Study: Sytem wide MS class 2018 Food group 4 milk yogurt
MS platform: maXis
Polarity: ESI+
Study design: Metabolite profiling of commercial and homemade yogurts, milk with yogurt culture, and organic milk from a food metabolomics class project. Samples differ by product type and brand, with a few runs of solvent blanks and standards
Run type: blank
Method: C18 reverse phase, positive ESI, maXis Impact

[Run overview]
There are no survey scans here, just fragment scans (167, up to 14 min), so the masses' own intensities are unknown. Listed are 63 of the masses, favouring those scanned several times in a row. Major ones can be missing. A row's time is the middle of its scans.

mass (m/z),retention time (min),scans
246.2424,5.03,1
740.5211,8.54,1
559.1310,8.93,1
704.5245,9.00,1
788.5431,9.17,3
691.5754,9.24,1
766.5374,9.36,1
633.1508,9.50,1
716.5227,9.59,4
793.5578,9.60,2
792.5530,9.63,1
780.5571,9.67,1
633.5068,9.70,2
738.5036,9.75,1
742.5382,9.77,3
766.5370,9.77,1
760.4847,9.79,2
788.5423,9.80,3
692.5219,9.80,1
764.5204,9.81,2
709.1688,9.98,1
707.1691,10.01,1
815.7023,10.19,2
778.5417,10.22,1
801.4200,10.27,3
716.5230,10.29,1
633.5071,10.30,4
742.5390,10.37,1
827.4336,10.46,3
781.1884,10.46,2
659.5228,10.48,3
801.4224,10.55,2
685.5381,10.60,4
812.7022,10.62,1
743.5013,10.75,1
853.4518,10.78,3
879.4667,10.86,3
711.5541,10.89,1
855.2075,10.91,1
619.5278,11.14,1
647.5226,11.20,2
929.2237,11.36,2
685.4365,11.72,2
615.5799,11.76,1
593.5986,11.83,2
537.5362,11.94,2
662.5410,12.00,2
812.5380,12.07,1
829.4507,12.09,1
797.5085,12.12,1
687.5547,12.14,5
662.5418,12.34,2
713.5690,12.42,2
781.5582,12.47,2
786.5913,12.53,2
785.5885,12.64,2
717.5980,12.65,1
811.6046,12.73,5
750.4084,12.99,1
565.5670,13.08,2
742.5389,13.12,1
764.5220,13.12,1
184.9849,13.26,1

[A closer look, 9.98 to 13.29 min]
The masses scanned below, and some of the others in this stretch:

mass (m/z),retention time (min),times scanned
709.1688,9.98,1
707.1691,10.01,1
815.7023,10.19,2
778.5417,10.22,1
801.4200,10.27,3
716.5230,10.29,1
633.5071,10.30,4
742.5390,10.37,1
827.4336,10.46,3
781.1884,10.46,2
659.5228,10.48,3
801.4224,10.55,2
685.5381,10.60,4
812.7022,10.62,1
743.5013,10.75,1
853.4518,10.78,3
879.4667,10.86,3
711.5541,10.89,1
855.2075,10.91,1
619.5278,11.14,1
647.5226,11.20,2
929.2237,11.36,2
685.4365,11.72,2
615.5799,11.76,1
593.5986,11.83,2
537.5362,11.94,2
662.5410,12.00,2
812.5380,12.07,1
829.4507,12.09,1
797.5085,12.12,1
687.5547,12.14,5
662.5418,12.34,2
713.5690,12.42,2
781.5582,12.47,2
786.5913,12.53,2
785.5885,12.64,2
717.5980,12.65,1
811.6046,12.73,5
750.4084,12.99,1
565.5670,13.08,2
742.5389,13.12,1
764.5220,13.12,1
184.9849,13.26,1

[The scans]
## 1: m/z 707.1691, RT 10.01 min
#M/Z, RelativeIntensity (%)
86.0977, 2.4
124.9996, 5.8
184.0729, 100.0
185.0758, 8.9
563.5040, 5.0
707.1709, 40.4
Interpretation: Likely siloxane background ion. This scan alone may not settle the call. (p = 0.93)

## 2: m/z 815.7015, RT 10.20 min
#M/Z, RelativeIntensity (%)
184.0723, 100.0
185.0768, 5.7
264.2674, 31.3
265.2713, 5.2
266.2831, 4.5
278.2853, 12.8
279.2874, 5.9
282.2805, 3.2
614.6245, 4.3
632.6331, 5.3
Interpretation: sphingomyelin; SM 42:1;O2; C47H95N2O6P; [M+H]+.

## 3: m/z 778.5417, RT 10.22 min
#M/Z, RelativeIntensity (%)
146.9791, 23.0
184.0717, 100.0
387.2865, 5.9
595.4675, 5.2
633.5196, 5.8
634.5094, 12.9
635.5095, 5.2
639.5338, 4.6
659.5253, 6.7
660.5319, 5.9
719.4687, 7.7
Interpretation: The ion is C44H77NO8P+.

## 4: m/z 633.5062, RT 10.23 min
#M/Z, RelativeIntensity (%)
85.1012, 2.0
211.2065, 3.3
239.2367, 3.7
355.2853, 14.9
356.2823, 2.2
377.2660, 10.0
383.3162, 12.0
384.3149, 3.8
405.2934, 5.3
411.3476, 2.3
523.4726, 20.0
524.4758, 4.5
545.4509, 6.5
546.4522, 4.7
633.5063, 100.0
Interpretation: C37H70NaO6+; most likely C37H70O6 as [M+Na]+. No structure assigned. (p = 1.00)

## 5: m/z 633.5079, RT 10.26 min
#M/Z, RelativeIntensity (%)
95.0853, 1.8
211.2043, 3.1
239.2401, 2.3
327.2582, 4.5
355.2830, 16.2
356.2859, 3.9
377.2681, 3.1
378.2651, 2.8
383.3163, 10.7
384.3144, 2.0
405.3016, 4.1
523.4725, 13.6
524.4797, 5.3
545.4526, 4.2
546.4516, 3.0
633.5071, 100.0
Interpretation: C37H70NaO6+; most likely C37H70O6 as [M+Na]+. No structure assigned. (p = 1.00)

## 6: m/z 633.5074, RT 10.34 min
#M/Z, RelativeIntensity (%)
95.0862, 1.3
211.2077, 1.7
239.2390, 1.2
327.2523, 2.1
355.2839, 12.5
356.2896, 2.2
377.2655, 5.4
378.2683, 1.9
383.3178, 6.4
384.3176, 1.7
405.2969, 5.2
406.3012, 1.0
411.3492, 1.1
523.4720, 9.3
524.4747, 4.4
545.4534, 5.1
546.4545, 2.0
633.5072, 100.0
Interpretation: C37H70NaO6+; most likely C37H70O6 as [M+Na]+. No structure assigned. (p = 1.00)

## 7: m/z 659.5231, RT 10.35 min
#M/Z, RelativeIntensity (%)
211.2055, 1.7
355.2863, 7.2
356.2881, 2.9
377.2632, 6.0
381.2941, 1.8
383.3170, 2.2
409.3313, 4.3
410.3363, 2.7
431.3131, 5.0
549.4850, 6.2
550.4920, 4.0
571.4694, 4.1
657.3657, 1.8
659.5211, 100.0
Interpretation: The ion is C39H72NaO6+. (p = 1.00)

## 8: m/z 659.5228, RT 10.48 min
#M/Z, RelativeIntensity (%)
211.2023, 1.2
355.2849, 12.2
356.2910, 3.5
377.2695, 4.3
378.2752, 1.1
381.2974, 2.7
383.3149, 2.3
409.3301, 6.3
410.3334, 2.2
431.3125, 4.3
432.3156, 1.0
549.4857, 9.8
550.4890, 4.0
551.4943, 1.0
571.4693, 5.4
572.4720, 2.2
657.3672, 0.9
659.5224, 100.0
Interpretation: Best ion formula, uncertain: C39H72NaO6+.

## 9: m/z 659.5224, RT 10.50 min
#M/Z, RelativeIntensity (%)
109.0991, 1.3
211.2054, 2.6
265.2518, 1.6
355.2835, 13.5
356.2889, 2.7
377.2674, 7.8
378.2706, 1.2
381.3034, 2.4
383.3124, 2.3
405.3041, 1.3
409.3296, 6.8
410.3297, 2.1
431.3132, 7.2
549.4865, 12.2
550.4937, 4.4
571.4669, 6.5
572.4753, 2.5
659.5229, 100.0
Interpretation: Best ion formula, uncertain: C39H72NaO6+.

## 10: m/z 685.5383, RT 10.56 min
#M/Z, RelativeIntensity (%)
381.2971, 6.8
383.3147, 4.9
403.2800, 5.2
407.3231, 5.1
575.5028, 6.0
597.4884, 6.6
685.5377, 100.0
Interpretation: C41H74NaO6+; most likely C41H74O6 as [M+Na]+. No structure assigned. (p = 0.97)

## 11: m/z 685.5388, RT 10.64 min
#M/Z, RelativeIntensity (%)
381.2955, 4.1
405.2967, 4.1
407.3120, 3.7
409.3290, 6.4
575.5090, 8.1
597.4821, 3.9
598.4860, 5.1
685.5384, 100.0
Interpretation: Best ion formula, uncertain: C41H74NaO6+. This scan alone may not settle the call.

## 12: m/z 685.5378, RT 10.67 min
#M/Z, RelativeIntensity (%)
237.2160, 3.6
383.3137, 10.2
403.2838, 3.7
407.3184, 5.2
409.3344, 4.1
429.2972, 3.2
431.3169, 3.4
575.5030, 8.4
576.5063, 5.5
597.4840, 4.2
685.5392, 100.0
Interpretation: Best ion formula, uncertain: C41H74NaO6+.

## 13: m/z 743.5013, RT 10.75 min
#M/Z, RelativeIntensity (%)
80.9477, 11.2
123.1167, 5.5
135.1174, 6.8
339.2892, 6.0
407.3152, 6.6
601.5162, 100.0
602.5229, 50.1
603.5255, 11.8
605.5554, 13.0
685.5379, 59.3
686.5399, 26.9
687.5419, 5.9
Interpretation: No confident match or formula.

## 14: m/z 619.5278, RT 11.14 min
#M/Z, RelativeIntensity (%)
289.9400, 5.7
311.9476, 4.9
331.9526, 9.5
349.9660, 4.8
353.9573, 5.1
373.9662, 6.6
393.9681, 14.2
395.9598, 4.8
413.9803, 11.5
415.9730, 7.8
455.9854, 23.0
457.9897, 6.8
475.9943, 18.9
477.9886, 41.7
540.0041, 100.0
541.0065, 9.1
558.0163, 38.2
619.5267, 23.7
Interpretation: Best ion formula, uncertain: C39H71O5+. Some main peaks are unassigned, so the spectrum may be mixed.

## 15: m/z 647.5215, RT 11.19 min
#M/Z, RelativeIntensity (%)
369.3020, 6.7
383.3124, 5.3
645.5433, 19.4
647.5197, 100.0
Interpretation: Best ion formula, uncertain: C38H72NaO6+.

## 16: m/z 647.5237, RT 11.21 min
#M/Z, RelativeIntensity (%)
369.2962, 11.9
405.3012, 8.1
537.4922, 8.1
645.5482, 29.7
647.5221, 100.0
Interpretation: Best ion formula, uncertain: C38H72NaO6+. This scan alone may not settle the call.

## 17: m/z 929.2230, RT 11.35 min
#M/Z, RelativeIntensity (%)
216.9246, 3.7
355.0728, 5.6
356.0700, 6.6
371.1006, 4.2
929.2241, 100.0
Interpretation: Likely siloxane background ion. This scan alone may not settle the call. (p = 0.93)

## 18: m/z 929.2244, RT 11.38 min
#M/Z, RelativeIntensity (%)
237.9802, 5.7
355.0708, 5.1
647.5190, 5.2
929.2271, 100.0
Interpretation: Likely siloxane background ion. This scan alone may not settle the call. (p = 0.93)

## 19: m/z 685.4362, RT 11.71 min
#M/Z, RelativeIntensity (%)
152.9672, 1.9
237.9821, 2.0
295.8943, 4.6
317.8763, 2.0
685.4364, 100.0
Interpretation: The ion is C42H63NaO4P+. Another ion of the same compound would help confirm this.

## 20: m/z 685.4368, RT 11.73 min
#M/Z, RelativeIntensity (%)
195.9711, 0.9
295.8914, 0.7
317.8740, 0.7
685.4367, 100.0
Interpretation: The ion is C42H63NaO4P+. Another ion of the same compound would help confirm this.

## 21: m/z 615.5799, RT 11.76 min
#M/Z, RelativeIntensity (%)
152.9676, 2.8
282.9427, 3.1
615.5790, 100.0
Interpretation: The ion is C38H76N2NaO2+. Another ion of the same compound would help confirm this.

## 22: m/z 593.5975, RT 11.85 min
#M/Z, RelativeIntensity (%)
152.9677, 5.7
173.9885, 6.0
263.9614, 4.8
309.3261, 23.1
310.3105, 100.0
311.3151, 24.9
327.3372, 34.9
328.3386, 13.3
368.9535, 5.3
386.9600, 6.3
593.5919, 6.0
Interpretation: Likely CCCCCCCCCCCCCCCCCC(=O)NCCNC(=O)CCCCCCCCCCCCCCCCC or a close isomer (C38H76N2O2, [M+H]+). (p = 0.75)

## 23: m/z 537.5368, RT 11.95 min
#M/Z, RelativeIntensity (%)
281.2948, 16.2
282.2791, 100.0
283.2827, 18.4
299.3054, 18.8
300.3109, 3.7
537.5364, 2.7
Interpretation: Tentatively N-[2-(hexadecanoylamino)ethyl]hexadecanamide, CCCCCCCCCCCCCCCC(=O)NCCNC(=O)CCCCCCCCCCCCCCC or a related isomer (C34H68N2O2, [M+H]+). (p = 0.68) Likely class: Fatty Acyls.

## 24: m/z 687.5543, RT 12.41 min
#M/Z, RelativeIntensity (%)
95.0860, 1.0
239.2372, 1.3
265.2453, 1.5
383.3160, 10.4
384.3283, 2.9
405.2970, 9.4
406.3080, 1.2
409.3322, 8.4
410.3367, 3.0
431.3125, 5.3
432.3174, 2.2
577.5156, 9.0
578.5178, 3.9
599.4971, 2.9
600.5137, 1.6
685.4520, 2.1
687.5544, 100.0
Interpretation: C41H76NaO6+; most likely C41H76O6 as [M+Na]+. No structure assigned. (p = 0.96) Likely class: Glycerolipids.

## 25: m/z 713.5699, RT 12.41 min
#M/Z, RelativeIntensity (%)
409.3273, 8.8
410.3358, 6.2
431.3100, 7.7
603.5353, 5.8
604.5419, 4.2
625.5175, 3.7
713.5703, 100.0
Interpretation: C43H78NaO6+; most likely C43H78O6 as [M+Na]+. No structure assigned. (p = 0.98)

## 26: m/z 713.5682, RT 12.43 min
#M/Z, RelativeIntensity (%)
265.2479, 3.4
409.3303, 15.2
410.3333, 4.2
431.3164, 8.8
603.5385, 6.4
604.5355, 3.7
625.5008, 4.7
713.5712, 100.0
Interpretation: C43H78NaO6+; most likely C43H78O6 as [M+Na]+. No structure assigned. (p = 0.92) Likely class: Glycerolipids. This scan alone may not settle the call.

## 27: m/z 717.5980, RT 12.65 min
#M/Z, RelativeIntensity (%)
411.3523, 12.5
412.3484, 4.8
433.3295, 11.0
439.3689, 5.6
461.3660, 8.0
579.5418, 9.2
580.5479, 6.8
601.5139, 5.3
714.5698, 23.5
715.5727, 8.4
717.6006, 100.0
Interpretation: The ion is C43H82NaO6+.

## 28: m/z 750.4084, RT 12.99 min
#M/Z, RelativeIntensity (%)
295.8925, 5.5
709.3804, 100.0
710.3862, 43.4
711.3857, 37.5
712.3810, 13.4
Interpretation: Candidate ion formulas, none certain: C39H60NO13+, score 0.08.

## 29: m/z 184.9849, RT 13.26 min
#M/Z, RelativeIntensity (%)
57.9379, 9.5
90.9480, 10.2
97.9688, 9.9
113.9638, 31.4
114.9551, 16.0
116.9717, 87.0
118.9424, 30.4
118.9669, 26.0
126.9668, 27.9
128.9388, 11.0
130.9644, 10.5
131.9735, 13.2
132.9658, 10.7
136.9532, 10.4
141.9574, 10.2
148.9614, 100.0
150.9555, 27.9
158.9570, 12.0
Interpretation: Likely inorganic or metal-containing ion. (p = 0.80)

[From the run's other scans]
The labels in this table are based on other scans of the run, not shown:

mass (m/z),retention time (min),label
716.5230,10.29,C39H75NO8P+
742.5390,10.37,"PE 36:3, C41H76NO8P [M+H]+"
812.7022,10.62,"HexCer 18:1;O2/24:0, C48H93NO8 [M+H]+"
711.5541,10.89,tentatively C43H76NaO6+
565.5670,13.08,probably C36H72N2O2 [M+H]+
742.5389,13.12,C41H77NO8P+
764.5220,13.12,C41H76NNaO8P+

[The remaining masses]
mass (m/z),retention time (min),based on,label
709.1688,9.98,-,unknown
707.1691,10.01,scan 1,probably a siloxane background ion
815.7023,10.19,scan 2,"SM 42:1;O2, C47H95N2O6P [M+H]+"
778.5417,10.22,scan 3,probably C44H77NO8P+
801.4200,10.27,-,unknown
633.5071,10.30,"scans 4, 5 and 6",probably C37H70O6 [M+Na]+
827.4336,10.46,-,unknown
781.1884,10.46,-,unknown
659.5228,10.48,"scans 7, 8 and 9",C39H72NaO6+
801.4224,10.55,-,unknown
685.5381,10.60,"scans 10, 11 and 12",probably C41H74O6 [M+Na]+
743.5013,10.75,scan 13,unknown
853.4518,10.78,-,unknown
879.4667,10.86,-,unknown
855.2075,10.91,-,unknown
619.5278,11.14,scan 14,tentatively C39H71O5+ (the spectrum may be mixed)
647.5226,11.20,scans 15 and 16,tentatively C38H72NaO6+
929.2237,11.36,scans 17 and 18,probably a siloxane background ion
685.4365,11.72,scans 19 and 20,probably C42H63NaO4P+
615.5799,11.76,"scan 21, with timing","probably [M+Na]+ of the molecule that gives 593.5986 (C38H76N2O2), usually a lab contaminant"
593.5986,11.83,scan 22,"likely CCCCCCCCCCCCCCCCCC(=O)NCCNC(=O)CCCCCCCCCCCCCCCCC or an isomer, C38H76N2O2 [M+H]+, usually a lab contaminant"
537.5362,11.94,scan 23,"tentatively N-[2-(hexadecanoylamino)ethyl]hexadecanamide or an isomer, C34H68N2O2 [M+H]+, usually a lab contaminant"
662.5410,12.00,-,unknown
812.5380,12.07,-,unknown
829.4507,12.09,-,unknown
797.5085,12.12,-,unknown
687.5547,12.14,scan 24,probably C41H76O6 [M+Na]+
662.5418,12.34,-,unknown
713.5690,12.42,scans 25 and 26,probably C43H78O6 [M+Na]+
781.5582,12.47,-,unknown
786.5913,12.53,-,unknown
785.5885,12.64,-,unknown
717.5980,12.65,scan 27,probably C43H82NaO6+
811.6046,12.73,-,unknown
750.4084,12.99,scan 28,unknown
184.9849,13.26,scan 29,probably an inorganic or metal-containing ion

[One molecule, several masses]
- At 11.83 min, 2 masses probably come from one molecule, likely CCCCCCCCCCCCCCCCCC(=O)NCCNC(=O)CCCCCCCCCCCCCCCCC or an isomer (C38H76N2O2), usually a lab contaminant: 593.5986 [M+H]+ and 615.5799 [M+Na]+.